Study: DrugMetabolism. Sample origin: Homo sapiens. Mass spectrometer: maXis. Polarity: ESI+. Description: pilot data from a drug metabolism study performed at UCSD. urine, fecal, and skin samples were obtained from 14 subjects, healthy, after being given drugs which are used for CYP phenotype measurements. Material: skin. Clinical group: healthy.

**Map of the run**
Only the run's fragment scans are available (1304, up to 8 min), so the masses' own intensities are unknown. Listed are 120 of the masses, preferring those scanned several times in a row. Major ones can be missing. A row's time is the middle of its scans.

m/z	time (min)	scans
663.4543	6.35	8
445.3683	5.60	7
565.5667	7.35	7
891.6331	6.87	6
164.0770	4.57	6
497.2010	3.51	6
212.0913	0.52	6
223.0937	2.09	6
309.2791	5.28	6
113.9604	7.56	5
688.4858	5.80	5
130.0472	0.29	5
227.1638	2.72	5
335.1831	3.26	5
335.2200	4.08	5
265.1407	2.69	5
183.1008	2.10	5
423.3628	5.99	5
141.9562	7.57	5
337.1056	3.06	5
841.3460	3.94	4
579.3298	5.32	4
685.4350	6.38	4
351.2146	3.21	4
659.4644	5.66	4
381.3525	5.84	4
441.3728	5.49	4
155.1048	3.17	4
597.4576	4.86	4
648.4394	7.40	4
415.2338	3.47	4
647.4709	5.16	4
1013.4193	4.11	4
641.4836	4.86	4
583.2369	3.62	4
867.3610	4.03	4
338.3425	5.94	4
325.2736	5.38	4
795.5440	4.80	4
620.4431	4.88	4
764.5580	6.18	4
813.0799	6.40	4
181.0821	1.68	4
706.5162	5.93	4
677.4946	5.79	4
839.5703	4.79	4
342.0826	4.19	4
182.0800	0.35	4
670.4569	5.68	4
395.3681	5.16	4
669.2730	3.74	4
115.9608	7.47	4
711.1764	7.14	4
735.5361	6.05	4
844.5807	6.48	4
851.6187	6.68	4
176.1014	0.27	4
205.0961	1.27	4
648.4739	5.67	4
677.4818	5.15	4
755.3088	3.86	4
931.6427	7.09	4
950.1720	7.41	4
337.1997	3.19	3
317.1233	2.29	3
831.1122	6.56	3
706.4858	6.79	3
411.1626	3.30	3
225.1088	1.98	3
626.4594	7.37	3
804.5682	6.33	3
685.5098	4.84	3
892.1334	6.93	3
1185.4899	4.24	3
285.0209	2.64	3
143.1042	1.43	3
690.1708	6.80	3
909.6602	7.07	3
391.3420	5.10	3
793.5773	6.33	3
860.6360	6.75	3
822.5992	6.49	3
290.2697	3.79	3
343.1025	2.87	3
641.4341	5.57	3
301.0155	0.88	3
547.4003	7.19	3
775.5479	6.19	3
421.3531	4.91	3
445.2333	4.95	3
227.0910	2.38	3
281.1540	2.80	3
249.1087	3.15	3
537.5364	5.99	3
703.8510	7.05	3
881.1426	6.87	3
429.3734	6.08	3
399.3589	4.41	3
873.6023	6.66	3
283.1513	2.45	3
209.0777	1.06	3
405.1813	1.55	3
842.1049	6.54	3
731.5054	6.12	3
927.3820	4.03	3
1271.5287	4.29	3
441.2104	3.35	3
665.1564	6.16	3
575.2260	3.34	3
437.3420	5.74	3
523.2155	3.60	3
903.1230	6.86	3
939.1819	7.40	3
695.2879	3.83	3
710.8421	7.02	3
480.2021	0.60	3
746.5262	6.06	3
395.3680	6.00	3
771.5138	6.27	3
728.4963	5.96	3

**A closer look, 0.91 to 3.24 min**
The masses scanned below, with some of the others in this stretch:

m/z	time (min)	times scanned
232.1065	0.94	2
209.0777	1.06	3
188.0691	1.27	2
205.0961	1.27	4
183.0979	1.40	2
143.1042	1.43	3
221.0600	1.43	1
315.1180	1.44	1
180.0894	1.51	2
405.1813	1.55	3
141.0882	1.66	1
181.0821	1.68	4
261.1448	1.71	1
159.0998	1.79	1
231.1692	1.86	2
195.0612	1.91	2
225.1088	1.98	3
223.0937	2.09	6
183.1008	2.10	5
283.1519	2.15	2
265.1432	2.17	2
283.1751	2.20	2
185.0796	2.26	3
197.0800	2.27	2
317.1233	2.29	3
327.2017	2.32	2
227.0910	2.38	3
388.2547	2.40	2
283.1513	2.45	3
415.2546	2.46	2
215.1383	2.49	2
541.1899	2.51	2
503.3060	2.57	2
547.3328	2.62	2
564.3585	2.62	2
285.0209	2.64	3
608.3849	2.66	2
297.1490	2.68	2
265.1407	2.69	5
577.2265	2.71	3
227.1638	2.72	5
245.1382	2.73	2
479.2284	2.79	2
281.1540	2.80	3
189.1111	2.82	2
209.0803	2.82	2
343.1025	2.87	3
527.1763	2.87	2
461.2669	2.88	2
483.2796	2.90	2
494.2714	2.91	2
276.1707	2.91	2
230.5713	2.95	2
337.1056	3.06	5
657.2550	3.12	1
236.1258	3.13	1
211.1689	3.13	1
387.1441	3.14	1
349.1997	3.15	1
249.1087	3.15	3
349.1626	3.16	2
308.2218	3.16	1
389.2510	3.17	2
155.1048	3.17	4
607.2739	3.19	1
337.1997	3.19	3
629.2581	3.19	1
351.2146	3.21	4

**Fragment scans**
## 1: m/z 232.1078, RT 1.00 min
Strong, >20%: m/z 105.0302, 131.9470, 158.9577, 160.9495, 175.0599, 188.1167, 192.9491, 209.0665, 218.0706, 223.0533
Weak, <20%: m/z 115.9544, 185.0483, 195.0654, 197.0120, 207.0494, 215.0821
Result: Neutral losses: NH3 to 215.0821, CO2 to 188.1167. No formula scored well. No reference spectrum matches.

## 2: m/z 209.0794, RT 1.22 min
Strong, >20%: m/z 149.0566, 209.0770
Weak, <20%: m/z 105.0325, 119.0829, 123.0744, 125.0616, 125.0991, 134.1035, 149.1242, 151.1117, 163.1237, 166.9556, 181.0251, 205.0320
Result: Ion formula probably C9H14NaO4+. A better scan would help confirm this. (p = 0.72).
Peaks:
209.0770 precursor
149.0566 C7H10NaO2+ loss of C2H4O2
105.0325 C7H5O+

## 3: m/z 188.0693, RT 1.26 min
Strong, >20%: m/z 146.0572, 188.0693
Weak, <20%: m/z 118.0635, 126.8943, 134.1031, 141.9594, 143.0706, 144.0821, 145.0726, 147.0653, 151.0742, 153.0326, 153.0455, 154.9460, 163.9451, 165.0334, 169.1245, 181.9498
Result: Ion formula probably C11H10NO2+.

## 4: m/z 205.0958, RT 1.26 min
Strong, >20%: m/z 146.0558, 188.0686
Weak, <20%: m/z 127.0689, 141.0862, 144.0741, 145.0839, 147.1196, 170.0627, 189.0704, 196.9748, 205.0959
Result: Likely Tryptophan, NC(Cc1c[nH]c2ccccc12)C(=O)O (C11H12N2O2, [M+H]+). A better scan would help confirm this. (p = 0.71).
Peaks:
205.0959 precursor
188.0686 C11H10NO2+ loss of NH3
Candidates for C11H12N2O2 [M+H]+, with the chance of each:
Tryptophan, NC(Cc1c[nH]c2ccccc12)C(=O)O, p=0.71
other, p=0.29

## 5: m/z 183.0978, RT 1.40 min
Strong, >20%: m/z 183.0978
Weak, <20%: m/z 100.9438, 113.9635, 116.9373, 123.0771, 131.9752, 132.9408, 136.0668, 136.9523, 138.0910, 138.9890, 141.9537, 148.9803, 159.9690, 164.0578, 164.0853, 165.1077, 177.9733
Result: Reads as inorganic or metal-containing ion. A better scan would help confirm this. (p = 0.66)

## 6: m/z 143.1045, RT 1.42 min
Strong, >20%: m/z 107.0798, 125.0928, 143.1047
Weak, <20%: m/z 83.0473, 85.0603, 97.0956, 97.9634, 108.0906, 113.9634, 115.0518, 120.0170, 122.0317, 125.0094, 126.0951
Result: Ion formula probably C6H16NaO2+. This ion alone may not settle the call.

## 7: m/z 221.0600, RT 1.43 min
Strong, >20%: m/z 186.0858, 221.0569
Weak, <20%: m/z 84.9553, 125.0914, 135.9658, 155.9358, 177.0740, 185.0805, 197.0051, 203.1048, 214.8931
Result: The ion is C10H10ClN4+. A better scan would help confirm this.

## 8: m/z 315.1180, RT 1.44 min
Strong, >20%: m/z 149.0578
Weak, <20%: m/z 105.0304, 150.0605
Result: Ion formula probably C16H20NaO5+. A better scan would help confirm this. (p = 0.54).
Peaks:
105.0304 C5H6NaO+
Candidates for C16H20O5 [M+Na]+, with the chance of each:
2-[2-(2-prop-2-ynoxyethoxy)ethoxy]ethyl benzoate, C#CCOCCOCCOCCOC(=O)c1ccccc1, p=0.17
other, p=0.83

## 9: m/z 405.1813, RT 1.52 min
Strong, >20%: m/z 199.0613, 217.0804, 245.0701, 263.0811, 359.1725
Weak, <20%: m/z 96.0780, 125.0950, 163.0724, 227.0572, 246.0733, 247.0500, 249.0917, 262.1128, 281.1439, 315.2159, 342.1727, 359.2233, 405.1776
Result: Ion formula probably C24H25N2O4+. A better scan would help confirm this. (p = 0.74).
Peaks:
405.1776 precursor
359.1725 C23H23N2O2+ loss of CH2O2
263.0811 C16H11N2O2+ loss of C8H14O2
249.0917 C17H13O2+ loss of C7H12N2O2
245.0701 C16H9N2O+ loss of C8H16O3
125.0950 C8H13O+

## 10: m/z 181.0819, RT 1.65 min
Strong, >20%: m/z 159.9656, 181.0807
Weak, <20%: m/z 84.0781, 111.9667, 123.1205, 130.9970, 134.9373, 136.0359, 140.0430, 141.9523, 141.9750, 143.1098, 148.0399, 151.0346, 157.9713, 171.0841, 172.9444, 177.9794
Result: Ion formula probably C8H14NaO3+. This ion alone may not settle the call. Much of the strong signal is not assigned to this ion.

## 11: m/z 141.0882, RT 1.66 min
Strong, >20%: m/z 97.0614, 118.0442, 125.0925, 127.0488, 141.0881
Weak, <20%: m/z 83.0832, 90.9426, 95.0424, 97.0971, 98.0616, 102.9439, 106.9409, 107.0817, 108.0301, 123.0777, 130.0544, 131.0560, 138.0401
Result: Ion formula probably C6H14NaO2+. A better scan would help confirm this.

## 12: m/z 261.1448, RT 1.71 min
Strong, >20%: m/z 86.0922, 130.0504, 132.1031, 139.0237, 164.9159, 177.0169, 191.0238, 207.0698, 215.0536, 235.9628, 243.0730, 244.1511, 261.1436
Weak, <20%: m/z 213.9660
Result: The ion is C11H21N2O5+. A better scan would help confirm this.

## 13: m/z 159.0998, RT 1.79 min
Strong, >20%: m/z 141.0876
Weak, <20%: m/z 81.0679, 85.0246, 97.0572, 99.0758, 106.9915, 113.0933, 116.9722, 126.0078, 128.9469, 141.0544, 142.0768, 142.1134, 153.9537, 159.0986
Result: Ion formula probably C8H15O3+. A better scan would help confirm this.

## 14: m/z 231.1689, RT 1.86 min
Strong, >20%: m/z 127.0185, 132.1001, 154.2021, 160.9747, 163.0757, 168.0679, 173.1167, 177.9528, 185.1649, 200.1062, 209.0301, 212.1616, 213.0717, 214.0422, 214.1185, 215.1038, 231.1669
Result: Ion formula probably C11H23N2O3+. A better scan would help confirm this. Much of the strong signal is not assigned to this ion.

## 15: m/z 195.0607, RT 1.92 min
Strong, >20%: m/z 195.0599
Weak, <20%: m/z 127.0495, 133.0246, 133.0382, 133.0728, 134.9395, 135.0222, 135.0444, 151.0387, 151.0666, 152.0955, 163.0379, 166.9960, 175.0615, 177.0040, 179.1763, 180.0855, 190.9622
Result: Ion formula probably C8H12NaO4+. A better scan would help confirm this.

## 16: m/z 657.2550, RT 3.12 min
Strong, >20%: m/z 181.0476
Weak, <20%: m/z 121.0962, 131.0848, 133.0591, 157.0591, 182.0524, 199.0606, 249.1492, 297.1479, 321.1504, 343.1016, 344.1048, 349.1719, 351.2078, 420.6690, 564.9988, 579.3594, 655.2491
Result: Ion formula probably C34H41O13+. A better scan would help confirm this. (p = 0.78).
Peaks:
351.2078 C27H27+
343.1016 C15H19O9+
297.1479 C19H21O3+
249.1492 C15H21O3+
199.0606 C9H11O5+
181.0476 C9H9O4+
131.0848 C10H11+

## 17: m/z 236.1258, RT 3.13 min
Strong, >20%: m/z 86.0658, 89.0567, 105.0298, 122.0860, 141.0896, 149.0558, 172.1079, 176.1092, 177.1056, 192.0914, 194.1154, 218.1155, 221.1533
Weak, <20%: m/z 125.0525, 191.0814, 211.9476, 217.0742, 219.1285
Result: Neutral losses: H2O to 218.1155, C2H2O to 194.1154, CH2O2 + H2O to 172.1079. No formula scored well. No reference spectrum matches.

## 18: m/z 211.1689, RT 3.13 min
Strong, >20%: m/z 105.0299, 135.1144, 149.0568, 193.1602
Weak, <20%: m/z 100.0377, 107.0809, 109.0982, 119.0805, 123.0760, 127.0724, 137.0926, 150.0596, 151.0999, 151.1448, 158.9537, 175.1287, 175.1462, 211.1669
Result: Ion formula probably C13H23O2+. Much of the strong signal is not assigned to this ion.

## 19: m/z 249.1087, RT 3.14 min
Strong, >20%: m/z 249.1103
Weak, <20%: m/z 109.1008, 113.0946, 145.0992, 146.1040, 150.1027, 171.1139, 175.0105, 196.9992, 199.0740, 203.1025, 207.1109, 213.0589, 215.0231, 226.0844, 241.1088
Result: The ion is C12H18NaO4+. This ion alone may not settle the call.

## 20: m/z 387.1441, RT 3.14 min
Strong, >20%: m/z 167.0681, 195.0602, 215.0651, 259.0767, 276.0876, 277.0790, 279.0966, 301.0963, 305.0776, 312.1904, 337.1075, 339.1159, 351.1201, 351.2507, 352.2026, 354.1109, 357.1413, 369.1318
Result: Ion formula probably C21H23O7+. A better scan would help confirm this. Much of the strong signal is not assigned to this ion.

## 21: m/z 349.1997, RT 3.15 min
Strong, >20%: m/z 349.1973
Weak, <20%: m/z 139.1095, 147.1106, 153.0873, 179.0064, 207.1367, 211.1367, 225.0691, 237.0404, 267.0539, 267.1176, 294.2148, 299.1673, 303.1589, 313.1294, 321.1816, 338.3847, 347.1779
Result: The ion is C20H29O5+. A better scan would help confirm this.

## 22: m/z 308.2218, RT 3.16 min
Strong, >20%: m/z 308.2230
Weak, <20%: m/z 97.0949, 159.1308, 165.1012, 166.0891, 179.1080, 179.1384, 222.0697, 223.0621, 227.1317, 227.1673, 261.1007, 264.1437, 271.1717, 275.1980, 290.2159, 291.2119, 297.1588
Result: Ion formula probably C18H30NO3+. A better scan would help confirm this.

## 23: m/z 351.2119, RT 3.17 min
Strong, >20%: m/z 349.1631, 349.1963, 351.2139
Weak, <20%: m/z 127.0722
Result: Ion formula probably C18H32NaO5+. A better scan would help confirm this.

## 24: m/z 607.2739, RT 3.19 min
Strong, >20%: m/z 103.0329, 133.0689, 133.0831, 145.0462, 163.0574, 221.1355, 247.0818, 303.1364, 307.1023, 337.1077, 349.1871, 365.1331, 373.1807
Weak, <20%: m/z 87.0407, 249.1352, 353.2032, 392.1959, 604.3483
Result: The ion is C31H43O12+. A better scan would help confirm this.

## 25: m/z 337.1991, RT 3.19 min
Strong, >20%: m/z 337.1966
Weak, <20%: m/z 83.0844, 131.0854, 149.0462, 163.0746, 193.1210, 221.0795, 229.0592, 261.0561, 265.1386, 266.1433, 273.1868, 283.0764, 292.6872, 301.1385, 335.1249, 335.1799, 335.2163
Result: Fragments with one fitting formula: 131.0854 C10H11+, 83.0844 C6H11+. No formula scored well. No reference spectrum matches.

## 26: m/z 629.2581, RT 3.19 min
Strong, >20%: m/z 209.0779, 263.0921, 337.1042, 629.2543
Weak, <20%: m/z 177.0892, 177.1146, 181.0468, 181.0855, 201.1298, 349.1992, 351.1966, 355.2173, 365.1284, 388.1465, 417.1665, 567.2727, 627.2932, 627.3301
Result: Ion formula probably C33H41O12+. A better scan would help confirm this.

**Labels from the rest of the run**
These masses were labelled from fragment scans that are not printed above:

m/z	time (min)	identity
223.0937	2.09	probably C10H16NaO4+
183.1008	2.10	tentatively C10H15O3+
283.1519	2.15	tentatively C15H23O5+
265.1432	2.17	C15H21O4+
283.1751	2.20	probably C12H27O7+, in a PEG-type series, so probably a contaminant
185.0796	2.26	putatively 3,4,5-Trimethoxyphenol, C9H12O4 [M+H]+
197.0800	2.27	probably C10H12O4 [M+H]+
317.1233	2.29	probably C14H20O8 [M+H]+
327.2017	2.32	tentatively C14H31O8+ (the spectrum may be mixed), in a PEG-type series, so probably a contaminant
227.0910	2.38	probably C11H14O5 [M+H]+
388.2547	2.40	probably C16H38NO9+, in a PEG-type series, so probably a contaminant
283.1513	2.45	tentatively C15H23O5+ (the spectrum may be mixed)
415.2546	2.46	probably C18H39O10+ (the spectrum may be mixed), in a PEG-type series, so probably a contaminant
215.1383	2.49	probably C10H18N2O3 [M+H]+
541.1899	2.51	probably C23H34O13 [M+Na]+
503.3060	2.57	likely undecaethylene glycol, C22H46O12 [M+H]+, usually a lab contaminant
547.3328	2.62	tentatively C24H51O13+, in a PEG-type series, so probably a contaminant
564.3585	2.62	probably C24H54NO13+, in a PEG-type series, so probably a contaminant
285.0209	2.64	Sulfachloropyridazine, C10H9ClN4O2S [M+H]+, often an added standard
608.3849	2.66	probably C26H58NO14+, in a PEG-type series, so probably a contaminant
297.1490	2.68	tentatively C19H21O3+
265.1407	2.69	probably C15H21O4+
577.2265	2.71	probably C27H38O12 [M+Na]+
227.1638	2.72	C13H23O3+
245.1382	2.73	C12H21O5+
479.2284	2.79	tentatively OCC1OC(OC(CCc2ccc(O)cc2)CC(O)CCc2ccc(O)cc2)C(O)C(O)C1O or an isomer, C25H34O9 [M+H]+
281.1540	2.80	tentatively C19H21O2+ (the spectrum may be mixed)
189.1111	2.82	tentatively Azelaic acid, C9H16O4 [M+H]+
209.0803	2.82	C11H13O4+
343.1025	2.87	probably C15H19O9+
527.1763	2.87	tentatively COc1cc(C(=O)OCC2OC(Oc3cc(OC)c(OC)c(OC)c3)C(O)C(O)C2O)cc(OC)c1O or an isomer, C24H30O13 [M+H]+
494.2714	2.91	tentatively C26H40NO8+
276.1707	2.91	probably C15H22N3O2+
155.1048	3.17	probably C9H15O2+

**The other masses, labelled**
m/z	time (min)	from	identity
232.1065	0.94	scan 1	unlabelled
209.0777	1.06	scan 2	tentatively C9H14NaO4+
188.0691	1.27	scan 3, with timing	probably [M+H-NH3]+ of the molecule that gives 205.0961 (likely Tryptophan)
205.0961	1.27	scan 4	likely Tryptophan, C11H12N2O2 [M+H]+
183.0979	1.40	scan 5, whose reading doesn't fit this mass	unlabelled
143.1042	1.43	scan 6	tentatively C6H16NaO2+
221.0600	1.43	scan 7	probably C10H10ClN4+
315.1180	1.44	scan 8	tentatively C16H20NaO5+
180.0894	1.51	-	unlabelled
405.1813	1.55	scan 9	tentatively C24H25N2O4+
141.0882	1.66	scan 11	tentatively C6H14NaO2+
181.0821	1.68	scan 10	tentatively C8H14NaO3+ (the spectrum may be mixed)
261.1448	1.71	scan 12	probably C11H21N2O5+
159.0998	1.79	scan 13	tentatively C8H15O3+
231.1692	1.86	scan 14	tentatively C11H23N2O3+ (the spectrum may be mixed)
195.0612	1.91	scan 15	tentatively C8H12NaO4+
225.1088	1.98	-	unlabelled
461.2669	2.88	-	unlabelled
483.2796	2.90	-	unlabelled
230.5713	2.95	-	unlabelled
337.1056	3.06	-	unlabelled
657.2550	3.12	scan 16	tentatively C34H41O13+
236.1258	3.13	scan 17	unlabelled
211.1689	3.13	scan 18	tentatively C13H23O2+ (the spectrum may be mixed)
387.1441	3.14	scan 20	tentatively C21H23O7+ (the spectrum may be mixed)
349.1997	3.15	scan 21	probably C20H29O5+
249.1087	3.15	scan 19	probably C12H18NaO4+
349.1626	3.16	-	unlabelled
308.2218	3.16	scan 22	tentatively C18H30NO3+
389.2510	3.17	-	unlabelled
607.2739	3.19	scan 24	probably C31H43O12+
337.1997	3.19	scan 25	unlabelled
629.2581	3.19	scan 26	tentatively C33H41O12+
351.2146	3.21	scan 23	tentatively C18H32NaO5+

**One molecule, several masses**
- At 1.27 min, 2 masses probably come from one molecule, likely Tryptophan (C11H12N2O2): 205.0961 [M+H]+ and 188.0691 [M+H-NH3]+.